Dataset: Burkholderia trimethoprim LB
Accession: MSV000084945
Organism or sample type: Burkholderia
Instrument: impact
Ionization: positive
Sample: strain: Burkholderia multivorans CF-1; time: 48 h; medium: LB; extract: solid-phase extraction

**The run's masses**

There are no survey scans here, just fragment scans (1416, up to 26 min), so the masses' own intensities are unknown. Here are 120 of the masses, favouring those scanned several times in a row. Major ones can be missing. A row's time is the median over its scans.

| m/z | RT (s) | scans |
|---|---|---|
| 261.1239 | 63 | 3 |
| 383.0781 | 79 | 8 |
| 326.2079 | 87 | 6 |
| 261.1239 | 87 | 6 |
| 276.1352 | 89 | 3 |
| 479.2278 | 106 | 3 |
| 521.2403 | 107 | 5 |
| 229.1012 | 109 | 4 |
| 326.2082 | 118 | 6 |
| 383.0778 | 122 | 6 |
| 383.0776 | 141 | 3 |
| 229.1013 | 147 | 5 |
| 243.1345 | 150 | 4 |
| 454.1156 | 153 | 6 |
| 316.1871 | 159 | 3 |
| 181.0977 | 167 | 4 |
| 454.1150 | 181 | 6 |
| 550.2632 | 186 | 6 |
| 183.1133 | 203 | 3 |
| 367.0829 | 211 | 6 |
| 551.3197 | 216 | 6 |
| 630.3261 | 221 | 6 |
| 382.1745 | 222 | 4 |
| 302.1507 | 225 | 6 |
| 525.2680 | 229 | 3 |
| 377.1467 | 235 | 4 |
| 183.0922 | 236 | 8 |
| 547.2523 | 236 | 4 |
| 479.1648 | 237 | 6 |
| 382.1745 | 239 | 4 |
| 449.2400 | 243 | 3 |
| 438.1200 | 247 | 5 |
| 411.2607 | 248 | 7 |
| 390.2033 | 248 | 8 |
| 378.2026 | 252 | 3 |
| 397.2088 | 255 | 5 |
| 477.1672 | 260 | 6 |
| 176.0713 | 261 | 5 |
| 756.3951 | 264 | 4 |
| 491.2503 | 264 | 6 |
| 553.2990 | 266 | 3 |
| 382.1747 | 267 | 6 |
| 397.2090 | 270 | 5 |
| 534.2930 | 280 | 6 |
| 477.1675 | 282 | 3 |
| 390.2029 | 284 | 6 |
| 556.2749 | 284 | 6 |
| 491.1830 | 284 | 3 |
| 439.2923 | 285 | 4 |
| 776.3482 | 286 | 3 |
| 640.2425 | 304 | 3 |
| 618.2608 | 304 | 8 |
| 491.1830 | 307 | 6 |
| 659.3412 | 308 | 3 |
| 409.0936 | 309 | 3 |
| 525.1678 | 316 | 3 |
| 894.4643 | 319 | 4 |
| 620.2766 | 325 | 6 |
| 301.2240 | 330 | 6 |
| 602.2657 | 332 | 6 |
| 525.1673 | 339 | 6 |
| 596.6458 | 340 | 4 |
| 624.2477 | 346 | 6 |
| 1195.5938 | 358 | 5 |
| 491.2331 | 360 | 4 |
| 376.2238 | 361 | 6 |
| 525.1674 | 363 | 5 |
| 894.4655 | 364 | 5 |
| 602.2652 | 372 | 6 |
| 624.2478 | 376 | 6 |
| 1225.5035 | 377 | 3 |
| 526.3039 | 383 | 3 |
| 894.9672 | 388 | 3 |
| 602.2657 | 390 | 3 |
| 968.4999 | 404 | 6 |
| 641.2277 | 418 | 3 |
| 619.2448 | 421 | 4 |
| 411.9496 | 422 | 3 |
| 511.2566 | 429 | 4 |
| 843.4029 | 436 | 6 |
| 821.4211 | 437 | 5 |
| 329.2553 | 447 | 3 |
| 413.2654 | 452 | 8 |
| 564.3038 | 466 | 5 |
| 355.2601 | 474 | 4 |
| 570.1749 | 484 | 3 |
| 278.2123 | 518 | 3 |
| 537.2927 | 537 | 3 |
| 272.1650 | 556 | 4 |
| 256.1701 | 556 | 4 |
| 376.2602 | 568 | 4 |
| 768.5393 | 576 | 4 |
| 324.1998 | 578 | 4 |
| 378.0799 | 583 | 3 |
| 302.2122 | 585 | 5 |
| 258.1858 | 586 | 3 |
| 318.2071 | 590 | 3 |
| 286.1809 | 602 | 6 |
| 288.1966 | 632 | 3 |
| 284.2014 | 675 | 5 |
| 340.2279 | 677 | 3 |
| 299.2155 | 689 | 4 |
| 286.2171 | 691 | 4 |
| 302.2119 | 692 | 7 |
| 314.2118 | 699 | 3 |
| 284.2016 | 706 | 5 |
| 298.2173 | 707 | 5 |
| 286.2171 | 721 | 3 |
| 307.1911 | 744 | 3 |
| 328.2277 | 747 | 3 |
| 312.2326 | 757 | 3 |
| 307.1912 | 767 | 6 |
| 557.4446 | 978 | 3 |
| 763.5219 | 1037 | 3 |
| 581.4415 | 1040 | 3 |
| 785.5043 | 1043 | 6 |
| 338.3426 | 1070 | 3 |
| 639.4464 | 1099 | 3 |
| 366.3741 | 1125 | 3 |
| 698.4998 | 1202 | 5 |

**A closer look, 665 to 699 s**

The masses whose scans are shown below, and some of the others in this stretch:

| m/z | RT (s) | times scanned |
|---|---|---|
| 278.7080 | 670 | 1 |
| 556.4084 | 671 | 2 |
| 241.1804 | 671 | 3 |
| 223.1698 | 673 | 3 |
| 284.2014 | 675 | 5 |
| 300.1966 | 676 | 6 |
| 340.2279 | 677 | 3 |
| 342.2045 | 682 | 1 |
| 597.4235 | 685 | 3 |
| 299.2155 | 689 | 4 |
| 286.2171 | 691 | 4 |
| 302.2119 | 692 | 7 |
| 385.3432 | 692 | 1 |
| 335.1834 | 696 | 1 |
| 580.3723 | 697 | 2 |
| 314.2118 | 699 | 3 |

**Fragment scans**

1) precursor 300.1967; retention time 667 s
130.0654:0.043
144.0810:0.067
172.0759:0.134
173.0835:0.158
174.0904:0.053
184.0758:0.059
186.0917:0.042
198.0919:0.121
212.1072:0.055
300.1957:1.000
Level 2: C19H25NO2 | [M+H]+ | CCCCCCC=CCc1c(C)c(O)c2ccccc2[n+]1[O-].
Assigned peaks: 130.0654: C9H8N+; 144.0810: C10H10N+; 172.0759: C11H10NO+; 173.0835: C11H11NO+•; 184.0758: C12H10NO+; 186.0917: C12H12NO+; 198.0919: C13H12NO+; 212.1072: C14H14NO+; 300.1957: precursor

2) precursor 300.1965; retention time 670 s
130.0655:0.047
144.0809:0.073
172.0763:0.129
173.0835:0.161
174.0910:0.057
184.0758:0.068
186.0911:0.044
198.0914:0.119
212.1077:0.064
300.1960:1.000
[M+H]+ of C19H25NO2; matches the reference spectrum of CCCCCCC=CCc1c(C)c(O)c2ccccc2[n+]1[O-].
Assigned peaks: 130.0655: C9H8N+; 144.0809: C10H10N+; 172.0763: C11H10NO+; 173.0835: C11H11NO+•; 174.0910: C11H12NO+; 184.0758: C12H10NO+; 186.0911: C12H12NO+; 198.0914: C13H12NO+; 212.1077: C14H14NO+; 300.1960: precursor

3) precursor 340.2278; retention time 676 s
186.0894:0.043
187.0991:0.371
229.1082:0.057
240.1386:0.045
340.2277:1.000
The ion is C22H30NO2+. Confidence 0.94.
Possible structures for C22H29NO2 [M+H]+ (probability): CC1CCC2C(C1)OC1C3Cc4ccccc4CC3C(=O)N1C2(C)C (0.35); CC1CCC2C(C1)OC1C3C(CC3c3ccccc3)C(=O)N1C2(C)C (0.14); [3-ethyl-2-[(E)-non-2-enyl]quinolin-4-yl] acetate, CCCCCCC=CCc1nc2ccccc2c(OC(C)=O)c1CC (0.04); not listed (0.47)
Assigned peaks: 187.0991: C12H13NO+•; 240.1386: C16H18NO+; 340.2277: precursor

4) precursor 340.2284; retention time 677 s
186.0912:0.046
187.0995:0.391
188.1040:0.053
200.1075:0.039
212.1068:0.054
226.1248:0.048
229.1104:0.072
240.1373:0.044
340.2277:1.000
C22H30NO2+; most likely C22H29NO2 as [M+H]+. No structure assigned. Confidence 0.94. Likely class: Quinolines and derivatives.
Assigned peaks: 186.0912: C12H12NO+; 187.0995: C12H13NO+•; 200.1075: C13H14NO+; 212.1068: C14H14NO+; 229.1104: C14H15NO2+•; 340.2277: precursor

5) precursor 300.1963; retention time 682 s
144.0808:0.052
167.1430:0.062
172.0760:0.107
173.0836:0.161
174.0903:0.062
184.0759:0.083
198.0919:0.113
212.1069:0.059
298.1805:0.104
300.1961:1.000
Level 3: C19H25NO2 | [M+H]+ | CCCCCCC=CCc1c(C)c(O)c2ccccc2[n+]1[O-] or isomer.
Assigned peaks: 144.0808: C10H10N+; 172.0760: C11H10NO+; 173.0836: C11H11NO+•; 184.0759: C12H10NO+; 198.0919: C13H12NO+; 212.1069: C14H14NO+; 300.1961: precursor

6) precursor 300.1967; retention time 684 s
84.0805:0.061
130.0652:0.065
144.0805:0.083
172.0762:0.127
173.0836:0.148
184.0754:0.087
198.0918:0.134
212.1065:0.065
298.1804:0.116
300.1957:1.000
Level 3: C19H25NO2 | [M+H]+ | CCCCCCC=CCc1c(C)c(O)c2ccccc2[n+]1[O-] or isomer.
Assigned peaks: 130.0652: C9H8N+; 144.0805: C10H10N+; 172.0762: C11H10NO+; 173.0836: C11H11NO+•; 184.0754: C12H10NO+; 198.0918: C13H12NO+; 212.1065: C14H14NO+; 300.1957: precursor

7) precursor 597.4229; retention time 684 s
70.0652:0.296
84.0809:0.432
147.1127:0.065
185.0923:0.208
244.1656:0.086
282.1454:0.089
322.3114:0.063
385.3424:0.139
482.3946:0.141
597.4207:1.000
C31H57N4O7+; most likely C31H56N4O7 as [M+H]+. No structure assigned. Confidence 0.99.
Possible structures for C31H56N4O7 [M+H]+ (probability): CCCCCCCCCCCCCCCC(=O)NCCCCC(NC(=O)C1CCCN1C(=O)C(N)CC(=O)O)C(=O)O (in silico) (0.22); not listed (0.78)
Assigned peaks: 70.0652: C4H8N+; 84.0809: C5H10N+; 147.1127: C6H15N2O2+; 185.0923: C8H13N2O3+; 244.1656: C11H22N3O3+; 282.1454: C13H20N3O4+; 322.3114: C21H40NO+; 385.3424: C22H45N2O3+; 482.3946: C27H52N3O4+; 597.4207: precursor

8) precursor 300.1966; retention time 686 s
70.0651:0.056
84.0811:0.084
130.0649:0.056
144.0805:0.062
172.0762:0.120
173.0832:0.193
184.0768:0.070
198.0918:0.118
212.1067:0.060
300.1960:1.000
[M+H]+ of C19H25NO2; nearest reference CCCCCCC=CCc1c(C)c(O)c2ccccc2[n+]1[O-], or a close isomer.
Assigned peaks: 130.0649: C9H8N+; 144.0805: C10H10N+; 172.0762: C11H10NO+; 173.0832: C11H11NO+•; 184.0768: C12H10NO+; 198.0918: C13H12NO+; 212.1067: C14H14NO+; 300.1960: precursor

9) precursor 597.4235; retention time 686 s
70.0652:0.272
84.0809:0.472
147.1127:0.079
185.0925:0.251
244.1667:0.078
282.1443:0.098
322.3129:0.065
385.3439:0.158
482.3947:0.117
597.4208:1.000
C31H57N4O7+; most likely C31H56N4O7 as [M+H]+. No structure assigned. Confidence 0.99.
Possible structures for C31H56N4O7 [M+H]+ (probability): CCCCCCCCCCCCCCCC(=O)NCCCCC(NC(=O)C1CCCN1C(=O)C(N)CC(=O)O)C(=O)O (in silico) (0.22); not listed (0.78)
Assigned peaks: 70.0652: C4H8N+; 84.0809: C5H10N+; 147.1127: C6H15N2O2+; 185.0925: C8H13N2O3+; 244.1667: C11H22N3O3+; 282.1443: C13H20N3O4+; 385.3439: C22H45N2O3+; 482.3947: C27H52N3O4+; 597.4208: precursor

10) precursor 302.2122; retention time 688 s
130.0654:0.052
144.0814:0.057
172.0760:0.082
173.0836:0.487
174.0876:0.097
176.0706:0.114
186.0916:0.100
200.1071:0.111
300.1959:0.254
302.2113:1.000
[M+H]+ of C19H27NO2; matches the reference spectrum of CCCCCCCCCc1c(C)c(O)c2ccccc2[n+]1[O-].
Assigned peaks: 130.0654: C9H8N+; 144.0814: C10H10N+; 172.0760: C11H10NO+; 173.0836: C11H11NO+•; 176.0706: C10H10NO2+ (piece *c1c(C)c(O)c2ccccc2[n+]1[O-]); 186.0916: C12H12NO+; 200.1071: C13H14NO+; 302.2113: precursor

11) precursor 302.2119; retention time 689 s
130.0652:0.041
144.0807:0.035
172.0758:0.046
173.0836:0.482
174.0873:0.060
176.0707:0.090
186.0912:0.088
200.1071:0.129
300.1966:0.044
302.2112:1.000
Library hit: CCCCCCCCCc1c(C)c(O)c2ccccc2[n+]1[O-]; C19H27NO2; [M+H]+.
Assigned peaks: 130.0652: C9H8N+; 144.0807: C10H10N+; 172.0758: C11H10NO+; 173.0836: C11H11NO+•; 176.0707: C10H10NO2+ (piece *c1c(C)c(O)c2ccccc2[n+]1[O-]); 186.0912: C12H12NO+; 200.1071: C13H14NO+; 302.2112: precursor

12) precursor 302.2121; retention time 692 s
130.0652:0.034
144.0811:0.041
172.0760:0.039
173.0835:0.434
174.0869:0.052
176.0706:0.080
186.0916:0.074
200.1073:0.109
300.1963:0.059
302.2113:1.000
Level 2: C19H27NO2 | [M+H]+ | C(CCC)CCCCCc1c(C)c(O)c2ccccc2[n+]1[O-].
Assigned peaks: 130.0652: C9H8N+; 144.0811: C10H10N+; 172.0760: C11H10NO+; 173.0835: C11H11NO+•; 176.0706: C10H10NO2+ (piece *c1c(C)c(O)c2ccccc2[n+]1[O-]); 186.0916: C12H12NO+; 200.1073: C13H14NO+; 302.2113: precursor

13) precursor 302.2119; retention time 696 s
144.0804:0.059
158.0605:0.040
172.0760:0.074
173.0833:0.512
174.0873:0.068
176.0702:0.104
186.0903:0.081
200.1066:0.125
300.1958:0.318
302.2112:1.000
C19H27NO2, [M+H]+, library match (level 2). SMILES CCCCCCCCCc1c(C)c(O)c2ccccc2[n+]1[O-].
Assigned peaks: 144.0804: C10H10N+; 158.0605: C10H8NO+; 172.0760: C11H10NO+; 173.0833: C11H11NO+•; 176.0702: C10H10NO2+ (piece *c1c(C)c(O)c2ccccc2[n+]1[O-]); 200.1066: C13H14NO+; 302.2112: precursor

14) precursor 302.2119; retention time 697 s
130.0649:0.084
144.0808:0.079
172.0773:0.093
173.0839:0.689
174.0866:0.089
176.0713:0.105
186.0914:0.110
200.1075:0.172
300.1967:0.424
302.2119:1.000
C19H27NO2, [M+H]+, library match (level 2). SMILES Cc1c(O)c2ccccc2[n+]([O-])c1CCCCCCCCC.
Assigned peaks: 130.0649: C9H8N+; 144.0808: C10H10N+; 173.0839: C11H11NO+•; 176.0713: C10H10NO2+ (piece *c1c(C)c(O)c2ccccc2[n+]1[O-]); 186.0914: C12H12NO+; 200.1075: C13H14NO+; 302.2119: precursor

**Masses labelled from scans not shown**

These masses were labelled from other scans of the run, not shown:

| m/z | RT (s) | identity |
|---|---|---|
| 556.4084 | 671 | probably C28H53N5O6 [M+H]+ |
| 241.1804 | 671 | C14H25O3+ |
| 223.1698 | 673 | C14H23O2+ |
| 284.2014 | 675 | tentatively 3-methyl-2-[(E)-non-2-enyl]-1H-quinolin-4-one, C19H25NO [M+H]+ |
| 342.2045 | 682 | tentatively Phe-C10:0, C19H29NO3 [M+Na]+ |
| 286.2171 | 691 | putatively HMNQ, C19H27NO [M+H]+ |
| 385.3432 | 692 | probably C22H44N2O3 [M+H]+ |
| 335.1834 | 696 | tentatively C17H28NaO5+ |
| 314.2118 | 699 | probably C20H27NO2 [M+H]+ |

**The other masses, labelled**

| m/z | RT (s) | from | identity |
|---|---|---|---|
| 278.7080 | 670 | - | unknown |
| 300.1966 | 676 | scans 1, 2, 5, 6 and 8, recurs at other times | putatively CCCCCCC=CCc1c(C)c(O)c2ccccc2[n+]1[O-], C19H25NO2 [M+H]+ (perhaps background, or a peak's tail) |
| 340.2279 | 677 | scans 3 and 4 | probably C22H29NO2 [M+H]+ |
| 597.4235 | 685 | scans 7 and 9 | probably C31H56N4O7 [M+H]+ |
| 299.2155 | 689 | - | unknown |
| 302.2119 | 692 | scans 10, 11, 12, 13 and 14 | putatively CCCCCCCCCc1c(C)c(O)c2ccccc2[n+]1[O-], C19H27NO2 [M+H]+ |
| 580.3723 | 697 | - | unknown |